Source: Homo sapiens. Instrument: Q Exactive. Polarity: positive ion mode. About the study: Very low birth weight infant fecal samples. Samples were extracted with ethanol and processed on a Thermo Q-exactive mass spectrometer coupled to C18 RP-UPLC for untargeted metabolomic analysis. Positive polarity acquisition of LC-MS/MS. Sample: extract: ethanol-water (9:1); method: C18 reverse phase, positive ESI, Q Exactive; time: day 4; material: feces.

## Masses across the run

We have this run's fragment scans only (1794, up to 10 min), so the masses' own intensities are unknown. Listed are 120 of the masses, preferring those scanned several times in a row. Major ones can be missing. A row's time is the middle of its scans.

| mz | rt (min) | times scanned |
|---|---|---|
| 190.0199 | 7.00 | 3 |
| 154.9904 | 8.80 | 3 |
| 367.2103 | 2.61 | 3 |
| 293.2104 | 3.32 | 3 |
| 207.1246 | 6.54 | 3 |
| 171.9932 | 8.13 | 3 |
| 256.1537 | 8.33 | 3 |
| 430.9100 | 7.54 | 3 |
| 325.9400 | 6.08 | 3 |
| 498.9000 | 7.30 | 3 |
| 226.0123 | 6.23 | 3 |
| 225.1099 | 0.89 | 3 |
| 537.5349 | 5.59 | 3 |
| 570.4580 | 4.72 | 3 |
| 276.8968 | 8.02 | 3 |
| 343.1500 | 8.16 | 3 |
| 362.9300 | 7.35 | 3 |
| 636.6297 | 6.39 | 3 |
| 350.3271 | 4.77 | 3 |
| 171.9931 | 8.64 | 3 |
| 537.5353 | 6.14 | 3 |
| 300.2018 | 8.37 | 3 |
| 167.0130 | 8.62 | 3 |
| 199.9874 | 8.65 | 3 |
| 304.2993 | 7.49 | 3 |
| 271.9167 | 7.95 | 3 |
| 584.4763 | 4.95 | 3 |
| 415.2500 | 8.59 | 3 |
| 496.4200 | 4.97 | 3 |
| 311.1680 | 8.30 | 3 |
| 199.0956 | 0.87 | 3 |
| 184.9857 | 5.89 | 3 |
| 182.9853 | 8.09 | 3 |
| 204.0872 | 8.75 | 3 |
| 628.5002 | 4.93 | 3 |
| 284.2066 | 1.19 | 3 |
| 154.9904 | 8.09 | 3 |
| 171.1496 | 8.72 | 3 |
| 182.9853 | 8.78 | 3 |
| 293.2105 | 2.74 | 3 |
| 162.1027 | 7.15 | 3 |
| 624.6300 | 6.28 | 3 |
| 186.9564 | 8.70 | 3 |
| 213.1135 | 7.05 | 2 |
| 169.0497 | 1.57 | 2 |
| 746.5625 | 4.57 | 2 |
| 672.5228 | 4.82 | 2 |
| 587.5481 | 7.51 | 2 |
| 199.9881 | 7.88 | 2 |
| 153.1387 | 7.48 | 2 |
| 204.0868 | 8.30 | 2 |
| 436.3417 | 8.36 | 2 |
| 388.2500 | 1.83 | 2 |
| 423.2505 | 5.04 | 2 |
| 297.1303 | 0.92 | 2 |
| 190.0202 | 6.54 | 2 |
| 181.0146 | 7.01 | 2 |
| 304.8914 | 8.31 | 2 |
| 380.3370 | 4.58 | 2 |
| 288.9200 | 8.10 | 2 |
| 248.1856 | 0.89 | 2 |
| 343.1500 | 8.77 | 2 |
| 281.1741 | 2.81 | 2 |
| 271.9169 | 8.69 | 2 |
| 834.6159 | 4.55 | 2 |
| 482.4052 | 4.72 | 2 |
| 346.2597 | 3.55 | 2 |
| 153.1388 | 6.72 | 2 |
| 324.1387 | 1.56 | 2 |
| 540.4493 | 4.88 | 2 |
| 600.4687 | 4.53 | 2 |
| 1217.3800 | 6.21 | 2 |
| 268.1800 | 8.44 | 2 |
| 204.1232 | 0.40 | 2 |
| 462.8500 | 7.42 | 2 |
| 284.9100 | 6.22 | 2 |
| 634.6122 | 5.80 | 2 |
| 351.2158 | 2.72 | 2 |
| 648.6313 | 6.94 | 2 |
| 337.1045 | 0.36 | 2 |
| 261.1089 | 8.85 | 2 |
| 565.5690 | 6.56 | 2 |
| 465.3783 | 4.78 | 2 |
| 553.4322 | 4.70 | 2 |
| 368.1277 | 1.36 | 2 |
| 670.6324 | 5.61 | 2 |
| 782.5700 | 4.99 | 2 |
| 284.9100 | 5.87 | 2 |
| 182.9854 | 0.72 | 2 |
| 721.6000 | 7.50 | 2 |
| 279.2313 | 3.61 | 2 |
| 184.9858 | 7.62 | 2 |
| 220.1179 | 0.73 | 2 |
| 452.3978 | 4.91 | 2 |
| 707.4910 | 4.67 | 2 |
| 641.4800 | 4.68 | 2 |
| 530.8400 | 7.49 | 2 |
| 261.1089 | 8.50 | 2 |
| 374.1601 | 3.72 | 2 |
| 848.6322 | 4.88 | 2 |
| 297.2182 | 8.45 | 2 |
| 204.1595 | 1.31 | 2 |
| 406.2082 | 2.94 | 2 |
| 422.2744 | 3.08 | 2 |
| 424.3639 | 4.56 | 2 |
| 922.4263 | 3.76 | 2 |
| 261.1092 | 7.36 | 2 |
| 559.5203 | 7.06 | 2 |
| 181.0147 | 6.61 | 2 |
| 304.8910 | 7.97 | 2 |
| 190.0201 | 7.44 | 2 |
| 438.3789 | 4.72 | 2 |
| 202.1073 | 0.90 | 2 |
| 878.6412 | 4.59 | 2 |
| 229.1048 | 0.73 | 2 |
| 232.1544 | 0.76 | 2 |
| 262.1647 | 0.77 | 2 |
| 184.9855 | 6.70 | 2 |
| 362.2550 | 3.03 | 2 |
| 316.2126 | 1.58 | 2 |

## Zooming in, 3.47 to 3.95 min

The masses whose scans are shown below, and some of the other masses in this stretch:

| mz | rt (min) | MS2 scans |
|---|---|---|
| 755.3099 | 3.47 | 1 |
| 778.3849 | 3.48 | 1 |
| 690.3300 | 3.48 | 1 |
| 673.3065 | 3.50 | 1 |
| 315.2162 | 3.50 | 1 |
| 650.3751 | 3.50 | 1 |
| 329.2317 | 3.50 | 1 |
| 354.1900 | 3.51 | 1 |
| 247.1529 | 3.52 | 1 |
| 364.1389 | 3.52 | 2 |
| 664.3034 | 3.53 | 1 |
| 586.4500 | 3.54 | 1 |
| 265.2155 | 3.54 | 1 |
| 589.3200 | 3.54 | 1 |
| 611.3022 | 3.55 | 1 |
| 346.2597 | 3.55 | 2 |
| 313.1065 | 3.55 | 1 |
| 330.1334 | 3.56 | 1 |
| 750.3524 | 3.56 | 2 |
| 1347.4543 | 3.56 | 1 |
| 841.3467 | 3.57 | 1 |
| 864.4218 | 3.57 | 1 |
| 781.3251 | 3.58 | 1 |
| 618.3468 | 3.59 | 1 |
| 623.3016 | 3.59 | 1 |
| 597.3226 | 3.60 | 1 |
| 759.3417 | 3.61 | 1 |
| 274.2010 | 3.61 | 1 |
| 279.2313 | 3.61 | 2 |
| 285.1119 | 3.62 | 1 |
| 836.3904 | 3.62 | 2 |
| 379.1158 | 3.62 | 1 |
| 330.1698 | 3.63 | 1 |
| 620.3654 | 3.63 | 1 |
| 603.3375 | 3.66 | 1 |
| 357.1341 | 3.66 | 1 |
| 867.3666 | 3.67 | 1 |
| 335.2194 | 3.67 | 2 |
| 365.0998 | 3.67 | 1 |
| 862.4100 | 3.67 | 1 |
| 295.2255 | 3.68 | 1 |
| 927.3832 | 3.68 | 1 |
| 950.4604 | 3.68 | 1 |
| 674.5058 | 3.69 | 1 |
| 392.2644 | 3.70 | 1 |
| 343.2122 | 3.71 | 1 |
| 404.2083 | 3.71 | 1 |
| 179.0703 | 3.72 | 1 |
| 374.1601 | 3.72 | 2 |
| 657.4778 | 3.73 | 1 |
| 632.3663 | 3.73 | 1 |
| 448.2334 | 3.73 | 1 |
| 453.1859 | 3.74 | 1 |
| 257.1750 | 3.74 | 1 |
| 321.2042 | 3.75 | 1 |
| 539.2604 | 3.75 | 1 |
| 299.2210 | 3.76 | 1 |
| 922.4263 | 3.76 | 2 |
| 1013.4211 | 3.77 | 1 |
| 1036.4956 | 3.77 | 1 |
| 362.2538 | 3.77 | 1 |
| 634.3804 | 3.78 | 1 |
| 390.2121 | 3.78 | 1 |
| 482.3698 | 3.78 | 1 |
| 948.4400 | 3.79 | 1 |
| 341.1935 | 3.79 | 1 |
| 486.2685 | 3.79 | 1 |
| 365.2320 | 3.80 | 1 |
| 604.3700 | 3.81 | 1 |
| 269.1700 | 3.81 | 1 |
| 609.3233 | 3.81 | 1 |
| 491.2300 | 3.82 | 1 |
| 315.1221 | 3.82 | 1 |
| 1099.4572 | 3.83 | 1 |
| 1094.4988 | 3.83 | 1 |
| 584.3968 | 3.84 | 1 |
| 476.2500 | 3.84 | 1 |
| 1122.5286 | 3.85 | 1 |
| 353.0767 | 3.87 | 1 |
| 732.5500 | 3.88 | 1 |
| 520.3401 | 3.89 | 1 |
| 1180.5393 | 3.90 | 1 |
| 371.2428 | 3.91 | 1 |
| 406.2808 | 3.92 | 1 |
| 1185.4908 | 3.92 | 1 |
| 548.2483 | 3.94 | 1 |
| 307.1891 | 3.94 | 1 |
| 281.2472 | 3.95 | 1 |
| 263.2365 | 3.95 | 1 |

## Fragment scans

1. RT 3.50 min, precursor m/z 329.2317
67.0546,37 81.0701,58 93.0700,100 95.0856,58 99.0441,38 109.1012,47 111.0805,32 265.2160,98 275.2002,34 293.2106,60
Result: Level 3: related to the [M+H]+ ion of Neodihydroprotolichesterinic acid, CC1C(=O)OC(CCCCCCCCCC(C)(C)C)C1C(=O)O, with +O -CH2 (+1.9793 Da). Ion C18H33O5+, neutral C18H32O5. The formula is firmer than the structure.
Peak assignments:
  293.2106: C18H29O3+
  275.2002: C18H27O2+
  265.2160: C17H29O2+
  111.0805: C7H11O+
  109.1012: C8H13+
  95.0856: C7H11+
  93.0700: C7H9+
  81.0701: C6H9+
  67.0546: C5H7+

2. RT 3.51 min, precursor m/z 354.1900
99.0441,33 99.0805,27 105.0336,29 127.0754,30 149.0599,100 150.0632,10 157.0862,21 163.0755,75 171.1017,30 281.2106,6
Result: Ion C18H28NO6+, likely [M+NH4]+ of C18H24O6; structure open.
Peak assignments:
  171.1017: C9H15O3+
  163.0755: C10H11O2+
  157.0862: C8H13O3+
  149.0599: C9H9O2+
  127.0754: C7H11O2+
  105.0336: C7H5O+
  99.0805: C6H11O+
  99.0441: C5H7O2+

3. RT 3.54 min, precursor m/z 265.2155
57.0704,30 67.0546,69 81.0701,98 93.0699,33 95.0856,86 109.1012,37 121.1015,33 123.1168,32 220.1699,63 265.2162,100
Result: The ion is C17H29O2+.
Peak assignments:
  265.2162: C17H29O2+ (precursor)
  123.1168: C9H15+
  121.1015: C9H13+
  109.1012: C8H13+
  95.0856: C7H11+
  93.0699: C7H9+
  81.0701: C6H9+
  67.0546: C5H7+
  57.0704: C4H9+

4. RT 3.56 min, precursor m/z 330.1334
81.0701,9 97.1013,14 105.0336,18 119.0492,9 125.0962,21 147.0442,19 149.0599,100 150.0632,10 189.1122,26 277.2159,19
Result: Ion C18H20NO5+, likely [M+NH4]+ of C18H16O5; structure open.
Peak assignments:
  149.0599: C9H9O2+
  147.0442: C9H7O2+
  125.0962: C8H13O+
  119.0492: C8H7O+
  105.0336: C7H5O+
  97.1013: C7H13+
  81.0701: C6H9+

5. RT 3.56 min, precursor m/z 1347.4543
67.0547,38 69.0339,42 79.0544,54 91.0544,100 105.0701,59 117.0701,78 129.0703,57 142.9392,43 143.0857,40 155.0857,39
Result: By mass alone: 155.0857 C12H11+, 143.0857 C11H11+, 129.0703 C10H9+, 117.0701 C9H9+, 105.0701 C8H9+, 91.0544 C7H7+, 79.0544 C6H7+, 67.0547 C5H7+. Possible markers: 91.0544 (benzyl or tropylium).

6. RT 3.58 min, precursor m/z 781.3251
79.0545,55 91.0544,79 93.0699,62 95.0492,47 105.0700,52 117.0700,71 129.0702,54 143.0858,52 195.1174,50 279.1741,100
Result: By mass alone: 143.0858 C11H11+, 129.0702 C10H9+, 117.0700 C9H9+, 105.0700 C8H9+, 93.0699 C7H9+, 91.0544 C7H7+, 79.0545 C6H7+. Possible markers: 91.0544 (benzyl or tropylium).

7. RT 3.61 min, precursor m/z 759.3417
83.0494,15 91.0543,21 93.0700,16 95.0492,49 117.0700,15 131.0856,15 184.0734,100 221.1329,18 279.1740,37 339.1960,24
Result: By mass alone: 131.0856 C10H11+, 117.0700 C9H9+, 93.0700 C7H9+, 91.0543 C7H7+. Possible markers: 91.0543 (benzyl or tropylium). Tentative formulas, best first: C36H55O17+ 0.30.

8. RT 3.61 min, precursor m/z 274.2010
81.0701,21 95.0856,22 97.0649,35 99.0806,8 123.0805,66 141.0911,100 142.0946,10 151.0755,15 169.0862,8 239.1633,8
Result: Ion C14H28NO4+, likely [M+NH4]+ of C14H24O4; structure open.
Peak assignments:
  239.1633: C14H23O3+
  141.0911: C8H13O2+
  123.0805: C8H11O+
  99.0806: C6H11O+
  97.0649: C6H9O+
  95.0856: C7H11+
  81.0701: C6H9+

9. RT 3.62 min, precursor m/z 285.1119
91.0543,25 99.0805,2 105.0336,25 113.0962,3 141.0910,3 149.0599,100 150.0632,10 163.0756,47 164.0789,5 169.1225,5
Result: Tentatively 2-(2-phenylacetyl)oxyethyl benzoate, O=C(Cc1ccccc1)OCCOC(=O)c1ccccc1 (C17H16O4, [M+H]+). Class: Benzene and substituted derivatives.
Chance of each structure for C17H16O4 [M+H]+:
  2-(2-phenylacetyl)oxyethyl benzoate, O=C(Cc1ccccc1)OCCOC(=O)c1ccccc1, p=0.52
  none of these, p=0.48
Peak assignments:
  163.0756: C10H11O2+
  149.0599: C9H9O2+
  105.0336: C7H5O+
  91.0543: C7H7+

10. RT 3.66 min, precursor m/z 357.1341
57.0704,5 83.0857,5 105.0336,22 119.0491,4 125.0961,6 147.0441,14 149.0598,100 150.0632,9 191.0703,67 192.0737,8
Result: Ion C20H21O6+, likely [M+H]+ of C20H20O6; structure open.
Peak assignments:
  191.0703: C11H11O3+
  149.0598: C9H9O2+
  147.0441: C9H7O2+
  125.0961: C8H13O+
  105.0336: C7H5O+
  83.0857: C6H11+
  57.0704: C4H9+

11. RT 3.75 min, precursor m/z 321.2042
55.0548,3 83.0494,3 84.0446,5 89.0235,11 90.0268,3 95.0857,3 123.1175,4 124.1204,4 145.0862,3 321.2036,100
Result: Tentatively the lipid FA 17:2;O2 (C17H30O4, [M+Na]+).
Peak assignments:
  321.2036: C17H30NaO4+ (precursor)
  145.0862: C7H13O3+
  123.1175: C9H15+
  95.0857: C7H11+
  89.0235: C3H5O3+
  83.0494: C5H7O+
  55.0548: C4H7+

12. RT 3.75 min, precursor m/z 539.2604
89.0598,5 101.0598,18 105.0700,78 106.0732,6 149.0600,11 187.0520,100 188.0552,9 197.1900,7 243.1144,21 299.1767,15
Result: By mass alone: 105.0700 C8H9+, 89.0598 C4H9O2+.

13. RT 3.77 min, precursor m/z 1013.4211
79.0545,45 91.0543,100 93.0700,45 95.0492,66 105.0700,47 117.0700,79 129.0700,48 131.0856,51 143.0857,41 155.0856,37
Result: By mass alone: 155.0856 C12H11+, 143.0857 C11H11+, 131.0856 C10H11+, 129.0700 C10H9+, 117.0700 C9H9+, 105.0700 C8H9+, 93.0700 C7H9+, 91.0543 C7H7+, 79.0545 C6H7+. Possible markers: 91.0543 (benzyl or tropylium).

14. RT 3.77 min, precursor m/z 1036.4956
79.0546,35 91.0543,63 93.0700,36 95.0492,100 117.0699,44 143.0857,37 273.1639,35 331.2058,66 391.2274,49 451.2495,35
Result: By mass alone: 143.0857 C11H11+, 117.0699 C9H9+, 93.0700 C7H9+, 91.0543 C7H7+, 79.0546 C6H7+. Possible markers: 91.0543 (benzyl or tropylium).

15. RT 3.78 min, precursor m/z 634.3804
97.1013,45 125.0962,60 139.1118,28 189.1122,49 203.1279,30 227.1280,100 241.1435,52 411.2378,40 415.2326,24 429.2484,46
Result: Ion formula probably C31H56NO12+.
Peak assignments:
  429.2484: C22H37O8+
  415.2326: C21H35O8+
  411.2378: C22H35O7+
  241.1435: C13H21O4+
  227.1280: C12H19O4+
  203.1279: C10H19O4+
  189.1122: C9H17O4+
  139.1118: C9H15O+
  125.0962: C8H13O+
  97.1013: C7H13+

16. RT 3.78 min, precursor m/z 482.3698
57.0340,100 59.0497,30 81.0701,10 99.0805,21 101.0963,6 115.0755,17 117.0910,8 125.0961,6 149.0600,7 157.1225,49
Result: Ion C24H52NO8+, likely [M+NH4]+ of C24H48O8; structure open.
Chance of each structure for C24H48O8 [M+NH4]+:
  C=CCOCC(C)OCC(C)OCC(C)OCC(C)OCC(C)OCC(C)OCC(C)O (in silico), p=0.10
  1,5,9,13,17,21,25,29-octaoxacyclodotriacontane, C1COCCCOCCCOCCCOCCCOCCCOCCCOCCCOC1, p=0.08
  none of these, p=0.82
Peak assignments:
  157.1225: C9H17O2+
  149.0600: C9H9O2+
  125.0961: C8H13O+
  117.0910: C6H13O2+
  115.0755: C6H11O2+
  101.0963: C6H13O+
  99.0805: C6H11O+
  81.0701: C6H9+
  59.0497: C3H7O+
  57.0340: C3H5O+

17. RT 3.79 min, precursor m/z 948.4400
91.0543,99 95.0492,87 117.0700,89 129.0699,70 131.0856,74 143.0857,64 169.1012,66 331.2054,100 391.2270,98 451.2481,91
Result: By mass alone: 169.1012 C13H13+, 143.0857 C11H11+, 131.0856 C10H11+, 129.0699 C10H9+, 117.0700 C9H9+, 91.0543 C7H7+. Possible markers: 91.0543 (benzyl or tropylium).

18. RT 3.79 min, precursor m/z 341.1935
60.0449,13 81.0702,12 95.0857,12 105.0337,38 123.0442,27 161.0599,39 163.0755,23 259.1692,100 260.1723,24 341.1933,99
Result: By mass alone: 95.0857 C7H11+, 81.0702 C6H9+, 60.0449 C2H6NO+.

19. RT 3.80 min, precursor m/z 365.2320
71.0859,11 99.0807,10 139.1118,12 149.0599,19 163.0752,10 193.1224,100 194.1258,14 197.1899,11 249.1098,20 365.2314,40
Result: Ion formula probably C19H34NaO5+. Another ion of the same compound would help confirm this.
Peak assignments:
  365.2314: C19H34NaO5+ (precursor)
  249.1098: C12H18NaO4+
  197.1899: C13H25O+
  193.1224: C12H17O2+
  163.0752: C10H11O2+
  149.0599: C9H9O2+
  139.1118: C9H15O+
  99.0807: C6H11O+
  71.0859: C5H11+

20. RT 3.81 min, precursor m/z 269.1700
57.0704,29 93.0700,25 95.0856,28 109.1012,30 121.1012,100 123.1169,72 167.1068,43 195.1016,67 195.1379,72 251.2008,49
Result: By mass alone: 123.1169 C9H15+, 121.1012 C9H13+, 109.1012 C8H13+, 95.0856 C7H11+, 93.0700 C7H9+, 57.0704 C4H9+.

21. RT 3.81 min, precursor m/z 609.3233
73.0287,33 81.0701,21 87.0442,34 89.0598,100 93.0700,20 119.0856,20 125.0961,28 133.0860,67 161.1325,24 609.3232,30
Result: Ion formula probably C30H50NaO11+.
Peak assignments:
  609.3232: C30H50NaO11+ (precursor)
  161.1325: C12H17+
  133.0860: C6H13O3+
  125.0961: C8H13O+
  119.0856: C9H11+
  93.0700: C7H9+
  89.0598: C4H9O2+
  87.0442: C4H7O2+
  81.0701: C6H9+
  73.0287: C3H5O2+

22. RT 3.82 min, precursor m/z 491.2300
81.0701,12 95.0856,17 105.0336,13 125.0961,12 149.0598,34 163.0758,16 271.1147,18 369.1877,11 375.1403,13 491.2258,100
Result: By mass alone: 95.0856 C7H11+, 81.0701 C6H9+.

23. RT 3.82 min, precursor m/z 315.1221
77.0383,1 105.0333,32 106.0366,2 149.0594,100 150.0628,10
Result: Likely Diethylene glycol dibenzoate, O=C(OCCOCCOC(=O)c1ccccc1)c1ccccc1 (C18H18O5, [M+H]+).
Chance of each structure for C18H18O5 [M+H]+:
  Diethylene glycol dibenzoate, O=C(OCCOCCOC(=O)c1ccccc1)c1ccccc1, p=0.84
  none of these, p=0.16
Peak assignments:
  149.0594: C9H9O2+
  105.0333: C7H5O+ benzoyl

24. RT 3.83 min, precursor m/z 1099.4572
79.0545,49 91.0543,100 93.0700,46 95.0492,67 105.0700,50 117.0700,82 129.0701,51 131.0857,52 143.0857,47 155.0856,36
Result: By mass alone: 155.0856 C12H11+, 143.0857 C11H11+, 131.0857 C10H11+, 129.0701 C10H9+, 117.0700 C9H9+, 105.0700 C8H9+, 93.0700 C7H9+, 91.0543 C7H7+, 79.0545 C6H7+. Possible markers: 91.0543 (benzyl or tropylium).

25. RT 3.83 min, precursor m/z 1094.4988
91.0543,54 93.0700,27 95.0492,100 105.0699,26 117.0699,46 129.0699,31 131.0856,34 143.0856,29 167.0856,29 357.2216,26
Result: By mass alone: 143.0856 C11H11+, 131.0856 C10H11+, 129.0699 C10H9+, 117.0699 C9H9+, 105.0699 C8H9+, 93.0700 C7H9+, 91.0543 C7H7+. Possible markers: 91.0543 (benzyl or tropylium).

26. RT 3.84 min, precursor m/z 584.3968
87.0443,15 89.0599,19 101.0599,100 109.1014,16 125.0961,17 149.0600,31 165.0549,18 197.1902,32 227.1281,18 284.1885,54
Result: By mass alone: 109.1014 C8H13+, 89.0599 C4H9O2+, 87.0443 C4H7O2+. Possible markers: 89.0599 (polyethylene glycol unit).

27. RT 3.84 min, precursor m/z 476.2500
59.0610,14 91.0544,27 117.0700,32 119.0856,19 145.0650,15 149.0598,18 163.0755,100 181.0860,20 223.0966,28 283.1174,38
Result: Ion formula probably C22H38NO10+.
Peak assignments:
  283.1174: C14H19O6+
  223.0966: C12H15O4+
  181.0860: C10H13O3+
  163.0755: C10H11O2+
  149.0598: C9H9O2+
  145.0650: C10H9O+
  119.0856: C9H11+
  117.0700: C9H9+
  91.0544: C7H7+

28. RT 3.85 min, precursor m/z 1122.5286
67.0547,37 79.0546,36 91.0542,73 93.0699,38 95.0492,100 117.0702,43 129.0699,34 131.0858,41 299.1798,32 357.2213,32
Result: By mass alone: 131.0858 C10H11+, 129.0699 C10H9+, 117.0702 C9H9+, 93.0699 C7H9+, 91.0542 C7H7+, 79.0546 C6H7+, 67.0547 C5H7+. Possible markers: 91.0542 (benzyl or tropylium).

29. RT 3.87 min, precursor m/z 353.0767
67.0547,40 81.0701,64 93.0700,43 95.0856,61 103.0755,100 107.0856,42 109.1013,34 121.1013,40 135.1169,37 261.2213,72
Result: By mass alone: 135.1169 C10H15+, 121.1013 C9H13+, 109.1013 C8H13+, 107.0856 C8H11+, 95.0856 C7H11+, 93.0700 C7H9+, 81.0701 C6H9+, 67.0547 C5H7+.

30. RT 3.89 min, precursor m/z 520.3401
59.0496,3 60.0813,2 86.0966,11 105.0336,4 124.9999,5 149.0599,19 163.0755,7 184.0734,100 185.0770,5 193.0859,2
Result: Ion C26H51NO7P+, likely [M+H]+ of C26H50NO7P; structure open.
Peak assignments:
  184.0734: C5H15NO4P+
  163.0755: C10H11O2+
  149.0599: C9H9O2+
  124.9999: C2H6O4P+
  105.0336: C7H5O+
  86.0966: C5H12N+

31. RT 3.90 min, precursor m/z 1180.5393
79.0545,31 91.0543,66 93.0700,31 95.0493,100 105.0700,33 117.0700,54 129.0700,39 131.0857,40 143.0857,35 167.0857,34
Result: By mass alone: 143.0857 C11H11+, 131.0857 C10H11+, 129.0700 C10H9+, 117.0700 C9H9+, 105.0700 C8H9+, 93.0700 C7H9+, 91.0543 C7H7+, 79.0545 C6H7+. Possible markers: 91.0543 (benzyl or tropylium).

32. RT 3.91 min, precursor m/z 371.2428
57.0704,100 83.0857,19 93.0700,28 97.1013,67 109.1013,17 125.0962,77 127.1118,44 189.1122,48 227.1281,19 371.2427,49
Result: Ion formula probably C20H35O6+.
Peak assignments:
  371.2427: C20H35O6+ (precursor)
  227.1281: C12H19O4+
  189.1122: C9H17O4+
  127.1118: C8H15O+
  125.0962: C8H13O+
  109.1013: C8H13+
  97.1013: C7H13+
  93.0700: C7H9+
  83.0857: C6H11+
  57.0704: C4H9+

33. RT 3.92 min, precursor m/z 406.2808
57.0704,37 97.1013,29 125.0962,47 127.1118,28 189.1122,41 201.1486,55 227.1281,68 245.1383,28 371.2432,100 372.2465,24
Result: Ion formula probably C20H40NO7+.
Peak assignments:
  371.2432: C20H35O6+
  245.1383: C12H21O5+
  201.1486: C11H21O3+
  189.1122: C9H17O4+
  127.1118: C8H15O+
  125.0962: C8H13O+
  97.1013: C7H13+
  57.0704: C4H9+

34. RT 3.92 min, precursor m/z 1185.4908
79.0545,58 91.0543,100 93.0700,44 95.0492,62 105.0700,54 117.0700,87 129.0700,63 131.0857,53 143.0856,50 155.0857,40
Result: By mass alone: 155.0857 C12H11+, 143.0856 C11H11+, 131.0857 C10H11+, 129.0700 C10H9+, 117.0700 C9H9+, 105.0700 C8H9+, 93.0700 C7H9+, 91.0543 C7H7+, 79.0545 C6H7+. Possible markers: 91.0543 (benzyl or tropylium).

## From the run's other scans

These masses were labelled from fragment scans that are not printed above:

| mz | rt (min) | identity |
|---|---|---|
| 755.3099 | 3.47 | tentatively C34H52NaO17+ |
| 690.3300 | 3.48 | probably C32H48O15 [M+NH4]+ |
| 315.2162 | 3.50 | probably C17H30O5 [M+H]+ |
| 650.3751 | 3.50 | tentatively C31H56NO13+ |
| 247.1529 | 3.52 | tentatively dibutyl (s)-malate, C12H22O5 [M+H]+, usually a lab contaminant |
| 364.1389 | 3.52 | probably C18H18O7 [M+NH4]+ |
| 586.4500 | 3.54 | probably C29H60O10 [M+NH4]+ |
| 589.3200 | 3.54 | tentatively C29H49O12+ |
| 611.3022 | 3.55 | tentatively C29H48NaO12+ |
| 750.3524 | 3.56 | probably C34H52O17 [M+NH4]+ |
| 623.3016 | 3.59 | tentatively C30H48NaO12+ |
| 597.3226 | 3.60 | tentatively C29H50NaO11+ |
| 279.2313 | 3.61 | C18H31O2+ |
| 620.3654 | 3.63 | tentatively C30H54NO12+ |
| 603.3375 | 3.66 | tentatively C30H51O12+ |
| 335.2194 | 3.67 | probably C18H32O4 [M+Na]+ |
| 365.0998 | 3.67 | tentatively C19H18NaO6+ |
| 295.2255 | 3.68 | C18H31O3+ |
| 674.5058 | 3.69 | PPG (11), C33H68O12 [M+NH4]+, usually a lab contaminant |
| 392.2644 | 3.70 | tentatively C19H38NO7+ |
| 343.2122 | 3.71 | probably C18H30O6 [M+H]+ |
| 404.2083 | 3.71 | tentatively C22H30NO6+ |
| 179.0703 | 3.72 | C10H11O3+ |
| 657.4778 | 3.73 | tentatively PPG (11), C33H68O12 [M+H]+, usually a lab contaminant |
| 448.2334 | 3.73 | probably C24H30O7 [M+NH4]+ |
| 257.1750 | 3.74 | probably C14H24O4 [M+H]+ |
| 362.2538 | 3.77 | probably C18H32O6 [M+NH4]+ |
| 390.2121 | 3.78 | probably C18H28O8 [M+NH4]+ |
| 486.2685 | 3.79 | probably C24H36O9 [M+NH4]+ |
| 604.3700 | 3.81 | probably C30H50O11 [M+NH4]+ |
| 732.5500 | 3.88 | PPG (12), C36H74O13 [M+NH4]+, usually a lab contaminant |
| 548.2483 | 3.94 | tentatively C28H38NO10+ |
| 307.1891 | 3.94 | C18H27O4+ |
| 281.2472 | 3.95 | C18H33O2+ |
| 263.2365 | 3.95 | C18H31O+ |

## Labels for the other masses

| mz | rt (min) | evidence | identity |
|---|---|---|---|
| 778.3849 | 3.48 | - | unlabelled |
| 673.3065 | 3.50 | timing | probably [M+H]+ of the molecule that gives 690.3300 (C32H48O15) |
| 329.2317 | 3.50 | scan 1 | probably C18H32O5 [M+H]+ |
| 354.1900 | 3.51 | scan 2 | probably C18H24O6 [M+NH4]+ |
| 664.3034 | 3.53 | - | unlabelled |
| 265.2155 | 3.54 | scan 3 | C17H29O2+ |
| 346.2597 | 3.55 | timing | probably [M+NH4]+ of the molecule that gives 329.2317 (C18H32O5) |
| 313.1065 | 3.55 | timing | probably [M+H]+ of the molecule that gives 330.1334 (C18H16O5) |
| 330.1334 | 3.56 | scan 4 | probably C18H16O5 [M+NH4]+ |
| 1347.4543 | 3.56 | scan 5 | unlabelled |
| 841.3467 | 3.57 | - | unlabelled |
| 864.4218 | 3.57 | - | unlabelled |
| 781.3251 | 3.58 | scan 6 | unlabelled |
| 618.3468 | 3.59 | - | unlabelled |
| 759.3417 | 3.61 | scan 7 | unlabelled |
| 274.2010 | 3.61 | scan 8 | probably C14H24O4 [M+NH4]+ |
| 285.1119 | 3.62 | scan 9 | tentatively 2-(2-phenylacetyl)oxyethyl benzoate, C17H16O4 [M+H]+ |
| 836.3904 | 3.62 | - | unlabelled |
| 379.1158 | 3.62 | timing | probably [M+Na]+ of the molecule that gives 357.1341 (C20H20O6) |
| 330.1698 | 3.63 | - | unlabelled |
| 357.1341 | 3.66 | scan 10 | probably C20H20O6 [M+H]+ |
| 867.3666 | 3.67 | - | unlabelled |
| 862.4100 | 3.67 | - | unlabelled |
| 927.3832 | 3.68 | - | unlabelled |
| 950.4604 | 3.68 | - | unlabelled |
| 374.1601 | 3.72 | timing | probably [M+NH4]+ of the molecule that gives 357.1341 (C20H20O6) |
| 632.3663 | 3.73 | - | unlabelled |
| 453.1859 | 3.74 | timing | probably [M+Na]+ of the molecule that gives 448.2334 (C24H30O7) |
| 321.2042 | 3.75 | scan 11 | tentatively FA 17:2;O2, C17H30O4 [M+Na]+ |
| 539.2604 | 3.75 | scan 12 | unlabelled |
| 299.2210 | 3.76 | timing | probably [M+H]+ of the molecule that gives 321.2042 (tentatively FA 17:2;O2) |
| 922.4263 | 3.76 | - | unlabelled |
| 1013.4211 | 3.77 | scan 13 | unlabelled |
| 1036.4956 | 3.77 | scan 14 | unlabelled |
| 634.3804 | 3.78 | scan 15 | tentatively C31H56NO12+ |
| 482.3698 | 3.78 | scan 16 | probably C24H48O8 [M+NH4]+ |
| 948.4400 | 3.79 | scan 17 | unlabelled |
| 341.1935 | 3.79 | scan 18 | unlabelled |
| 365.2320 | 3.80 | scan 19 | tentatively C19H34NaO5+ |
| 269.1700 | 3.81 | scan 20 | unlabelled |
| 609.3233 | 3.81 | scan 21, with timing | probably [M+Na]+ of the molecule that gives 604.3700 (C30H50O11) |
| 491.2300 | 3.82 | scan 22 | unlabelled |
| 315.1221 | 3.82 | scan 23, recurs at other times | likely Diethylene glycol dibenzoate, C18H18O5 [M+H]+, usually a lab contaminant (perhaps background, or a peak's tail) |
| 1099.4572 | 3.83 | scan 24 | unlabelled |
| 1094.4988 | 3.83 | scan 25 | unlabelled |
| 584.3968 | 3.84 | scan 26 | unlabelled |
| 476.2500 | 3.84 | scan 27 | tentatively C22H38NO10+ |
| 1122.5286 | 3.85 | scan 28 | unlabelled |
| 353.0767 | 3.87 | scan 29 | unlabelled |
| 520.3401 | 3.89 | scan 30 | probably C26H50NO7P [M+H]+ |
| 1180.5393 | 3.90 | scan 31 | unlabelled |
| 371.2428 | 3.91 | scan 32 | tentatively C20H35O6+ |
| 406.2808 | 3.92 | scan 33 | tentatively C20H40NO7+ |
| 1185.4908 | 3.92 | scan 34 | unlabelled |

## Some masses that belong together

- At 3.48 min, 2 masses probably come from one molecule, C32H48O15: 690.3300 [M+NH4]+ and 673.3065 [M+H]+.
- At 3.50 min, 2 masses probably come from one molecule, C18H32O5: 329.2317 [M+H]+ and 346.2597 [M+NH4]+.
- At 3.56 min, 2 masses probably come from one molecule, C18H16O5: 330.1334 [M+NH4]+ and 313.1065 [M+H]+.
- At 3.66 min, 3 masses probably come from one molecule, C20H20O6: 357.1341 [M+H]+, 379.1158 [M+Na]+ and 374.1601 [M+NH4]+.
- At 3.73 min, 2 masses probably come from one molecule, C24H30O7: 448.2334 [M+NH4]+ and 453.1859 [M+Na]+.
- At 3.75 min, 2 masses probably come from one molecule, tentatively FA 17:2;O2 (C17H30O4): 321.2042 [M+Na]+ and 299.2210 [M+H]+.
- At 3.81 min, 2 masses probably come from one molecule, C30H50O11: 604.3700 [M+NH4]+ and 609.3233 [M+Na]+.